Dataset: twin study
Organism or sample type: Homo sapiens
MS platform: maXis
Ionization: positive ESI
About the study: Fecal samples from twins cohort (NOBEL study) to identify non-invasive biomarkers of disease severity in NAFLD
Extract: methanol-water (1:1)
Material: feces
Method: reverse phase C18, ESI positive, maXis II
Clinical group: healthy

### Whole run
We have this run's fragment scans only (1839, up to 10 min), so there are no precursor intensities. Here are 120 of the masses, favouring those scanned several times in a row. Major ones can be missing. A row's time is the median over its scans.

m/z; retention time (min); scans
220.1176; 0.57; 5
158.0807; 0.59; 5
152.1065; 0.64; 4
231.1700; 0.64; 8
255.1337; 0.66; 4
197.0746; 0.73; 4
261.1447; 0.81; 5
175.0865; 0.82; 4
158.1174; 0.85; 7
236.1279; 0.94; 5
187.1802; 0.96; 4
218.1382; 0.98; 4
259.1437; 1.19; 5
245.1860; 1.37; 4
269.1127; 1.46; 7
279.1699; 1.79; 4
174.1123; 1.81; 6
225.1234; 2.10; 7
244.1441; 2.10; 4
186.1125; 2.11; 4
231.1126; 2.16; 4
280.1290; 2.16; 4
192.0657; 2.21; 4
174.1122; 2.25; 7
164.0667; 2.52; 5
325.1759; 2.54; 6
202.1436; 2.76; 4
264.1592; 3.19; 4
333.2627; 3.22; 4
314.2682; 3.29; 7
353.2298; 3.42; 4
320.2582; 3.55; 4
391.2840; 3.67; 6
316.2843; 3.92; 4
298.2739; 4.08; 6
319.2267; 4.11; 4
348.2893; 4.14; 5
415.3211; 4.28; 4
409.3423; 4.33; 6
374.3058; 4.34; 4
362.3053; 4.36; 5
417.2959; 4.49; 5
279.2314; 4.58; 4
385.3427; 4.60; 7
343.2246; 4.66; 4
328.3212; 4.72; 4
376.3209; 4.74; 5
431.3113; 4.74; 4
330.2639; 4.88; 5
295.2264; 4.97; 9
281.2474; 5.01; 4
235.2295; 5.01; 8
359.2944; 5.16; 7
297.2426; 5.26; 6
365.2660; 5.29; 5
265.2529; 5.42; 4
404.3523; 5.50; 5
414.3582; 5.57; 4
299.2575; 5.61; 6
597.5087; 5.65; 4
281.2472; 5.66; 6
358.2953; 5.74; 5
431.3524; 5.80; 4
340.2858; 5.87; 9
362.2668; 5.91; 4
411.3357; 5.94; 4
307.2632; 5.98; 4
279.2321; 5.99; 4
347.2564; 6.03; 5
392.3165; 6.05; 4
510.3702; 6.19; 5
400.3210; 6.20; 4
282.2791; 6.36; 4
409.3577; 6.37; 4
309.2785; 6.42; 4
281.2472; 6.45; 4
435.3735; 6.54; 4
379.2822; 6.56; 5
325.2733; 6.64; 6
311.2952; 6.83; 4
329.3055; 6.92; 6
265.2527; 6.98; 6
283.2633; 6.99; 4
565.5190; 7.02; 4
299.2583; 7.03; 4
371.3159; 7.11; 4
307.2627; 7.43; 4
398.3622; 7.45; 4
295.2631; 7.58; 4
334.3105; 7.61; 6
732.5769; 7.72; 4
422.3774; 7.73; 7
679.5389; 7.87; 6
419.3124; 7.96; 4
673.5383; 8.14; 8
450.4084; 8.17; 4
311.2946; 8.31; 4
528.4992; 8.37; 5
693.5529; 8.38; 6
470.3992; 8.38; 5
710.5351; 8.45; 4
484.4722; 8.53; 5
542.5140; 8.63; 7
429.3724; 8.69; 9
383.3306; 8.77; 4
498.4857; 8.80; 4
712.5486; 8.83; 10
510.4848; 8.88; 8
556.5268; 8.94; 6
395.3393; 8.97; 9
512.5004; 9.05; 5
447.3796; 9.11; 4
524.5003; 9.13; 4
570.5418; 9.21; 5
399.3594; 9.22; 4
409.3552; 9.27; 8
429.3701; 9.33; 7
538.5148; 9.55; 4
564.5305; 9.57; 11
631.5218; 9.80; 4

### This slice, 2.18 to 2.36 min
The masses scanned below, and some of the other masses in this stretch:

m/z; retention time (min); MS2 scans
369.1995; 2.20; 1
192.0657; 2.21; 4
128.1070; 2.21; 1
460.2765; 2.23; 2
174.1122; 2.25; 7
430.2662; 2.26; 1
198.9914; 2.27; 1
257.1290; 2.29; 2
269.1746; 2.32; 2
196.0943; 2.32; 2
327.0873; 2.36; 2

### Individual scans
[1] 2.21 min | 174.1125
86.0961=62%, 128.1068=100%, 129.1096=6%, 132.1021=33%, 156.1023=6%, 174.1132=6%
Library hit: N-acetyl-l-leucine; C8H15NO3; [M+H]+; O=C(O)C(CC(C)C)NC(C)=O. The spectrum does not separate it from N-Acetyl-D-allo-isoleucine (CCC(C)C(NC(C)=O)C(=O)O).
Assigned peaks:
86.0961 C5H12N+ (loss of C3H4O3)
128.1068 C7H14NO+ (loss of CH2O2)
132.1021 C6H14NO2+ (loss of C2H2O)
156.1023 C8H14NO2+ (loss of H2O)
174.1132 C8H16NO3+ precursor

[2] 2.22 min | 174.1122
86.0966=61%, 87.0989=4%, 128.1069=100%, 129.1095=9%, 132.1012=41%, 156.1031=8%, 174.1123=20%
[M+H]+, C8H15NO3, CC(=O)NC(CC(C)C)C(=O)O, N-acetyl-l-leucine [level 2] The isomer N-Acetyl-D-allo-isoleucine (CCC(C)C(NC(C)=O)C(=O)O) fits about as well.
Assigned peaks:
86.0966 C5H12N+ (loss of C3H4O3)
128.1069 C7H14NO+ (loss of CH2O2)
132.1012 C6H14NO2+ (loss of C2H2O)
174.1123 C8H16NO3+ precursor

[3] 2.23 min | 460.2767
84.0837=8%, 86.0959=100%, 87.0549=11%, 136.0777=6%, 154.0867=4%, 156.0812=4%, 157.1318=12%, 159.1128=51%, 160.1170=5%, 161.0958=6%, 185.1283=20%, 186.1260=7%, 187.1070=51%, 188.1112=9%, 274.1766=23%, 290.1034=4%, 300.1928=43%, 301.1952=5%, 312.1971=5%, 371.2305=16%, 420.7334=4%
Ion C20H38N5O7+, likely [M+H]+ of C20H37N5O7; structure open. Estimated probability 0.91. Class: Carboxylic acids and derivatives.
Assigned peaks:
86.0959 C5H12N+
87.0549 C3H7N2O+
154.0867 C8H12NO2+
156.0812 C11H10N+
159.1128 C7H15N2O2+
161.0958 C11H13O+
185.1283 C9H17N2O2+
187.1070 C8H15N2O3+
274.1766 C12H24N3O4+
Possible structures for C20H37N5O7 [M+H]+ (probability):
CCC(C)C(NC(=O)C(NC(=O)C(N)CO)C(C)C)C(=O)NC(C)C(=O)NC(C)C(=O)O (in silico) 11%
not listed 89%

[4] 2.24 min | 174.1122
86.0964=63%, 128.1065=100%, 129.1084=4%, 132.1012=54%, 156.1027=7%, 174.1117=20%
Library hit: N-acetyl-l-leucine; C8H15NO3; [M+H]+; CC(=O)NC(CC(C)C)C(=O)O. No standard was run, so an isomer is possible.
Assigned peaks:
86.0964 C5H12N+ (loss of C3H4O3)
128.1065 C7H14NO+ (loss of CH2O2)
132.1012 C6H14NO2+ (loss of C2H2O)
174.1117 C8H16NO3+ precursor

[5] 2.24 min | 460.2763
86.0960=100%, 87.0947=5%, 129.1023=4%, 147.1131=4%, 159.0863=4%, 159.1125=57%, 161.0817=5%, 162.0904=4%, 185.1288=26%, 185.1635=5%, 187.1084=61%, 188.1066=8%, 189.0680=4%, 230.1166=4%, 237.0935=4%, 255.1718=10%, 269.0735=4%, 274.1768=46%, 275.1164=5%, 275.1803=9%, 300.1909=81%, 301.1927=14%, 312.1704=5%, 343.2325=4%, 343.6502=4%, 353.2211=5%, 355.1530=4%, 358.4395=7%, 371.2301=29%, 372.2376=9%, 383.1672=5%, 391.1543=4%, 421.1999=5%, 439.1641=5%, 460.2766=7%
Ion C20H38N5O7+, likely [M+H]+ of C20H37N5O7; structure open. Estimated probability 0.89. Class: Carboxylic acids and derivatives.
Assigned peaks:
86.0960 C5H12N+
129.1023 C6H13N2O+
147.1131 C6H15N2O2+
159.0863 C5H11N4O2+
159.1125 C7H15N2O2+
161.0817 C8H9N4+
162.0904 C10H12NO+
185.1288 C9H17N2O2+
185.1635 C10H21N2O+
187.1084 C8H15N2O3+
188.1066 C12H14NO+
230.1166 C14H16NO2+
300.1909 C14H26N3O4+
312.1704 C18H22N3O2+
343.2325 C16H31N4O4+
460.2766 C20H38N5O7+ precursor
Possible structures for C20H37N5O7 [M+H]+ (probability):
CCC(C)C(NC(=O)C(NC(=O)C(N)CO)C(C)C)C(=O)NC(C)C(=O)NC(C)C(=O)O (in silico) 11%
not listed 89%

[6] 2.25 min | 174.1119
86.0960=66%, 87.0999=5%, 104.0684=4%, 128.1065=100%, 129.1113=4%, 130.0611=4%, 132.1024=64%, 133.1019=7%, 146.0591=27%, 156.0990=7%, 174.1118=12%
N-acetyl-l-leucine, C8H15NO3, [M+H]+, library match (level 2). SMILES C(C)(=O)NC(CC(C)C)C(=O)O A positional isomer or stereoisomer could give the same spectrum.
Assigned peaks:
86.0960 C5H12N+ (loss of C3H4O3)
128.1065 C7H14NO+ (loss of CH2O2)
132.1024 C6H14NO2+ (loss of C2H2O)
174.1118 C8H16NO3+ precursor

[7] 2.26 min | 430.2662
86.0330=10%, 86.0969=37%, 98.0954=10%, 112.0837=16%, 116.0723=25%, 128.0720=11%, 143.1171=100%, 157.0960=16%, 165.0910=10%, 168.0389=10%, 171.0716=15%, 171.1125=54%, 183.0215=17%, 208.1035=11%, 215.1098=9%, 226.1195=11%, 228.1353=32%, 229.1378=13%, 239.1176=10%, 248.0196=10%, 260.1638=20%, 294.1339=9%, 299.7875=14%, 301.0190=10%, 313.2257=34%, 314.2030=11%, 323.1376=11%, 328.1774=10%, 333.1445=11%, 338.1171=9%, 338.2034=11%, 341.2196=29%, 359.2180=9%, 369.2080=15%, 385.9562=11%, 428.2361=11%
Best ion formula, uncertain: C19H36N5O6+. Estimated probability 0.55.
Assigned peaks:
86.0969 C5H12N+
98.0954 C6H12N+
143.1171 C7H15N2O+
157.0960 C7H13N2O2+
165.0910 C10H13O2+
168.0389 C6H6N3O3+
171.1125 C8H15N2O2+
208.1035 C5H14N5O4+
260.1638 C16H22NO2+
314.2030 C10H28N5O6+
328.1774 C17H22N5O2+
338.2034 C12H28N5O6+ (loss of C7H8)
359.2180 C17H31N2O6+ (loss of C2H5N3)

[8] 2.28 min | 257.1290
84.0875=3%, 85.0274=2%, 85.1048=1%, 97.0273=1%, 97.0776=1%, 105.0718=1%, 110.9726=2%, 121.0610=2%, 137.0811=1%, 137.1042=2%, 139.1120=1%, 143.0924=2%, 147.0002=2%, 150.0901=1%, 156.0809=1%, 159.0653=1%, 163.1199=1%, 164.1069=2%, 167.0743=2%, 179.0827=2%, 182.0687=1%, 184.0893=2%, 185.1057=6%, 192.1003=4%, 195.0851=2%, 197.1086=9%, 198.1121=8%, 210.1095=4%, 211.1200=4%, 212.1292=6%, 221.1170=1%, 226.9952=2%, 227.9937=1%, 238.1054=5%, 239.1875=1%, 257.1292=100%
Best ion formula, uncertain: C15H17N2O2+.

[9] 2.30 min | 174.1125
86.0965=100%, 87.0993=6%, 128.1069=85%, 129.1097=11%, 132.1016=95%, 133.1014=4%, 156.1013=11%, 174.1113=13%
Level 2: N-acetyl-l-leucine | C8H15NO3 | [M+H]+ | CC(=O)NC(CC(C)C)C(=O)O A positional isomer or stereoisomer could give the same spectrum.
Assigned peaks:
86.0965 C5H12N+ (loss of C3H4O3)
128.1069 C7H14NO+ (loss of CH2O2)
132.1016 C6H14NO2+ (loss of C2H2O)
156.1013 C8H14NO2+ (loss of H2O)
174.1113 C8H16NO3+ precursor

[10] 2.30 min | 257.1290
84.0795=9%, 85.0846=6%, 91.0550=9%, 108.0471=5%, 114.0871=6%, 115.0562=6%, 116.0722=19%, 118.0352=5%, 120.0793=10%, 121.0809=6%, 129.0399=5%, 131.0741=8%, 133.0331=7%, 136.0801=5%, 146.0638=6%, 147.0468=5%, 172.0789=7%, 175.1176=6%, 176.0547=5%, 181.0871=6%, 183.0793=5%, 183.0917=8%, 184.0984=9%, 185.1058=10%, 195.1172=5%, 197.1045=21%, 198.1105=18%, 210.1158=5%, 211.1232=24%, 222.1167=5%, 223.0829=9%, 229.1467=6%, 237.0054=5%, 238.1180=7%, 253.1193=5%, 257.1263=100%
Best ion formula, uncertain: C15H17N2O2+.

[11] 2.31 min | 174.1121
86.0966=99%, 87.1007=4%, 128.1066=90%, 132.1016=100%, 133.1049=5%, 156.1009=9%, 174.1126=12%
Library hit: N-acetyl-l-leucine; C8H15NO3; [M+H]+; CC(=O)NC(CC(C)C)C(=O)O. A positional isomer or stereoisomer could give the same spectrum.
Assigned peaks:
86.0966 C5H12N+ (loss of C3H4O3)
128.1066 C7H14NO+ (loss of CH2O2)
132.1016 C6H14NO2+ (loss of C2H2O)
156.1009 C8H14NO2+ (loss of H2O)
174.1126 C8H16NO3+ precursor

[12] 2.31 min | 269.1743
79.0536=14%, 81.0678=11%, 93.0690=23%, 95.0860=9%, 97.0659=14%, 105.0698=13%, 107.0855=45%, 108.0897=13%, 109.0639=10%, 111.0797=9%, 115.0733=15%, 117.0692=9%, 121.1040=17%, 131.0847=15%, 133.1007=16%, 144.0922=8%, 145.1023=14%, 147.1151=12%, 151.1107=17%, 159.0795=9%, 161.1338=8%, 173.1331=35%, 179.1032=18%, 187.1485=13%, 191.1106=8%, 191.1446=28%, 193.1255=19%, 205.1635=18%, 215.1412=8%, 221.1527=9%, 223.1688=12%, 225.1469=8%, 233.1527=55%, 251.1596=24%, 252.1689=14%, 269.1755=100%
The ion is C15H25O4+. Estimated probability 0.99.
Assigned peaks:
79.0536 C6H7+
93.0690 C7H9+
95.0860 C7H11+
105.0698 C8H9+
107.0855 C8H11+
109.0639 C7H9O+
111.0797 C7H11O+
117.0692 C9H9+
131.0847 C10H11+
133.1007 C10H13+
144.0922 C11H12+•
151.1107 C10H15O+
173.1331 C13H17+
187.1485 C14H19+
215.1412 C15H19O+ (loss of 3 H2O)
221.1527 C14H21O2+ (loss of CH4O2)
223.1688 C14H23O2+ (loss of CH2O2)
225.1469 C13H21O3+ (loss of C2H4O)
233.1527 C15H21O2+ (loss of 2 H2O)
269.1755 C15H25O4+ precursor

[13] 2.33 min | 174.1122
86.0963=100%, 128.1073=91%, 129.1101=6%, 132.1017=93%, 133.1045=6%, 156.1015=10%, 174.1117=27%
Neutral formula C8H15NO3 ([M+H]+); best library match N-acetyl-l-leucine, SMILES CC(=O)NC(CC(C)C)C(=O)O. Stereochemistry is not determined.
Assigned peaks:
86.0963 C5H12N+ (loss of C3H4O3)
128.1073 C7H14NO+ (loss of CH2O2)
132.1017 C6H14NO2+ (loss of C2H2O)
156.1015 C8H14NO2+ (loss of H2O)
174.1117 C8H16NO3+ precursor

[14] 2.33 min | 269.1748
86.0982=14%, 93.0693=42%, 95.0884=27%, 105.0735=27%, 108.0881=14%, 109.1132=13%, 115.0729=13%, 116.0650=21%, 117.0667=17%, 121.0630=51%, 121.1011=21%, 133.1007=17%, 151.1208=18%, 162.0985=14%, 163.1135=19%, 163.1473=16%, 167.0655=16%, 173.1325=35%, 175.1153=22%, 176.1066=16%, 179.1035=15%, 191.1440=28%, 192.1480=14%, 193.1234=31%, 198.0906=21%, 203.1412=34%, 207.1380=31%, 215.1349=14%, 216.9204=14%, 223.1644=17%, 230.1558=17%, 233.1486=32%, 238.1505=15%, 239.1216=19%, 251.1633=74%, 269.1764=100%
Precursor loses H2O to 251.1633. Fragments with one fitting formula: 163.1473 C12H19+, 133.1007 C10H13+, 121.1011 C9H13+, 93.0693 C7H9+. Formula: undetermined. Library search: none.

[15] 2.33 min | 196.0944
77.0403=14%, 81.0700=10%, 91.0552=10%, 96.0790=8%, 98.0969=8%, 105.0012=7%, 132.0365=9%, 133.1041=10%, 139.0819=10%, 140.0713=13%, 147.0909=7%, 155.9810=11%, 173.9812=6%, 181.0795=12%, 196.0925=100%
Appears at about the same time as scan 1, and together they fit one molecule, C8H15NO3, as [M+H]+ there and [M+Na]+ here. So this ion is probably C8H15NNaO3+.

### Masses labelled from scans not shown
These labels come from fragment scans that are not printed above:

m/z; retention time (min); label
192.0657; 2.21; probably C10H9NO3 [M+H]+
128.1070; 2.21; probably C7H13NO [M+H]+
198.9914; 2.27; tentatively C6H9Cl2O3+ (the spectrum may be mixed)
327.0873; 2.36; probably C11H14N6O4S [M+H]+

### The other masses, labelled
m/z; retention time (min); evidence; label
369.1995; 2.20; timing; probably [2M+Na]+ of the molecule that gives 174.1122 (putatively N-acetyl-l-leucine or an isomer)
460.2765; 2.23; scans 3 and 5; probably C20H37N5O7 [M+H]+
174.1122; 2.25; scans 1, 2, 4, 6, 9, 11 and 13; putatively N-acetyl-l-leucine or an isomer, C8H15NO3 [M+H]+
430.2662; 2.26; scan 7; tentatively C19H36N5O6+
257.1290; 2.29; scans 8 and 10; tentatively C15H17N2O2+
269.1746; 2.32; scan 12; C15H25O4+
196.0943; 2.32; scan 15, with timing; probably [M+Na]+ of the molecule that gives 174.1122 (putatively N-acetyl-l-leucine or an isomer)

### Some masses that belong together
- At 2.25 min, 3 masses probably come from one molecule, putatively N-acetyl-l-leucine or an isomer (C8H15NO3): 174.1122 [M+H]+, 196.0943 [M+Na]+ and 369.1995 [2M+Na]+.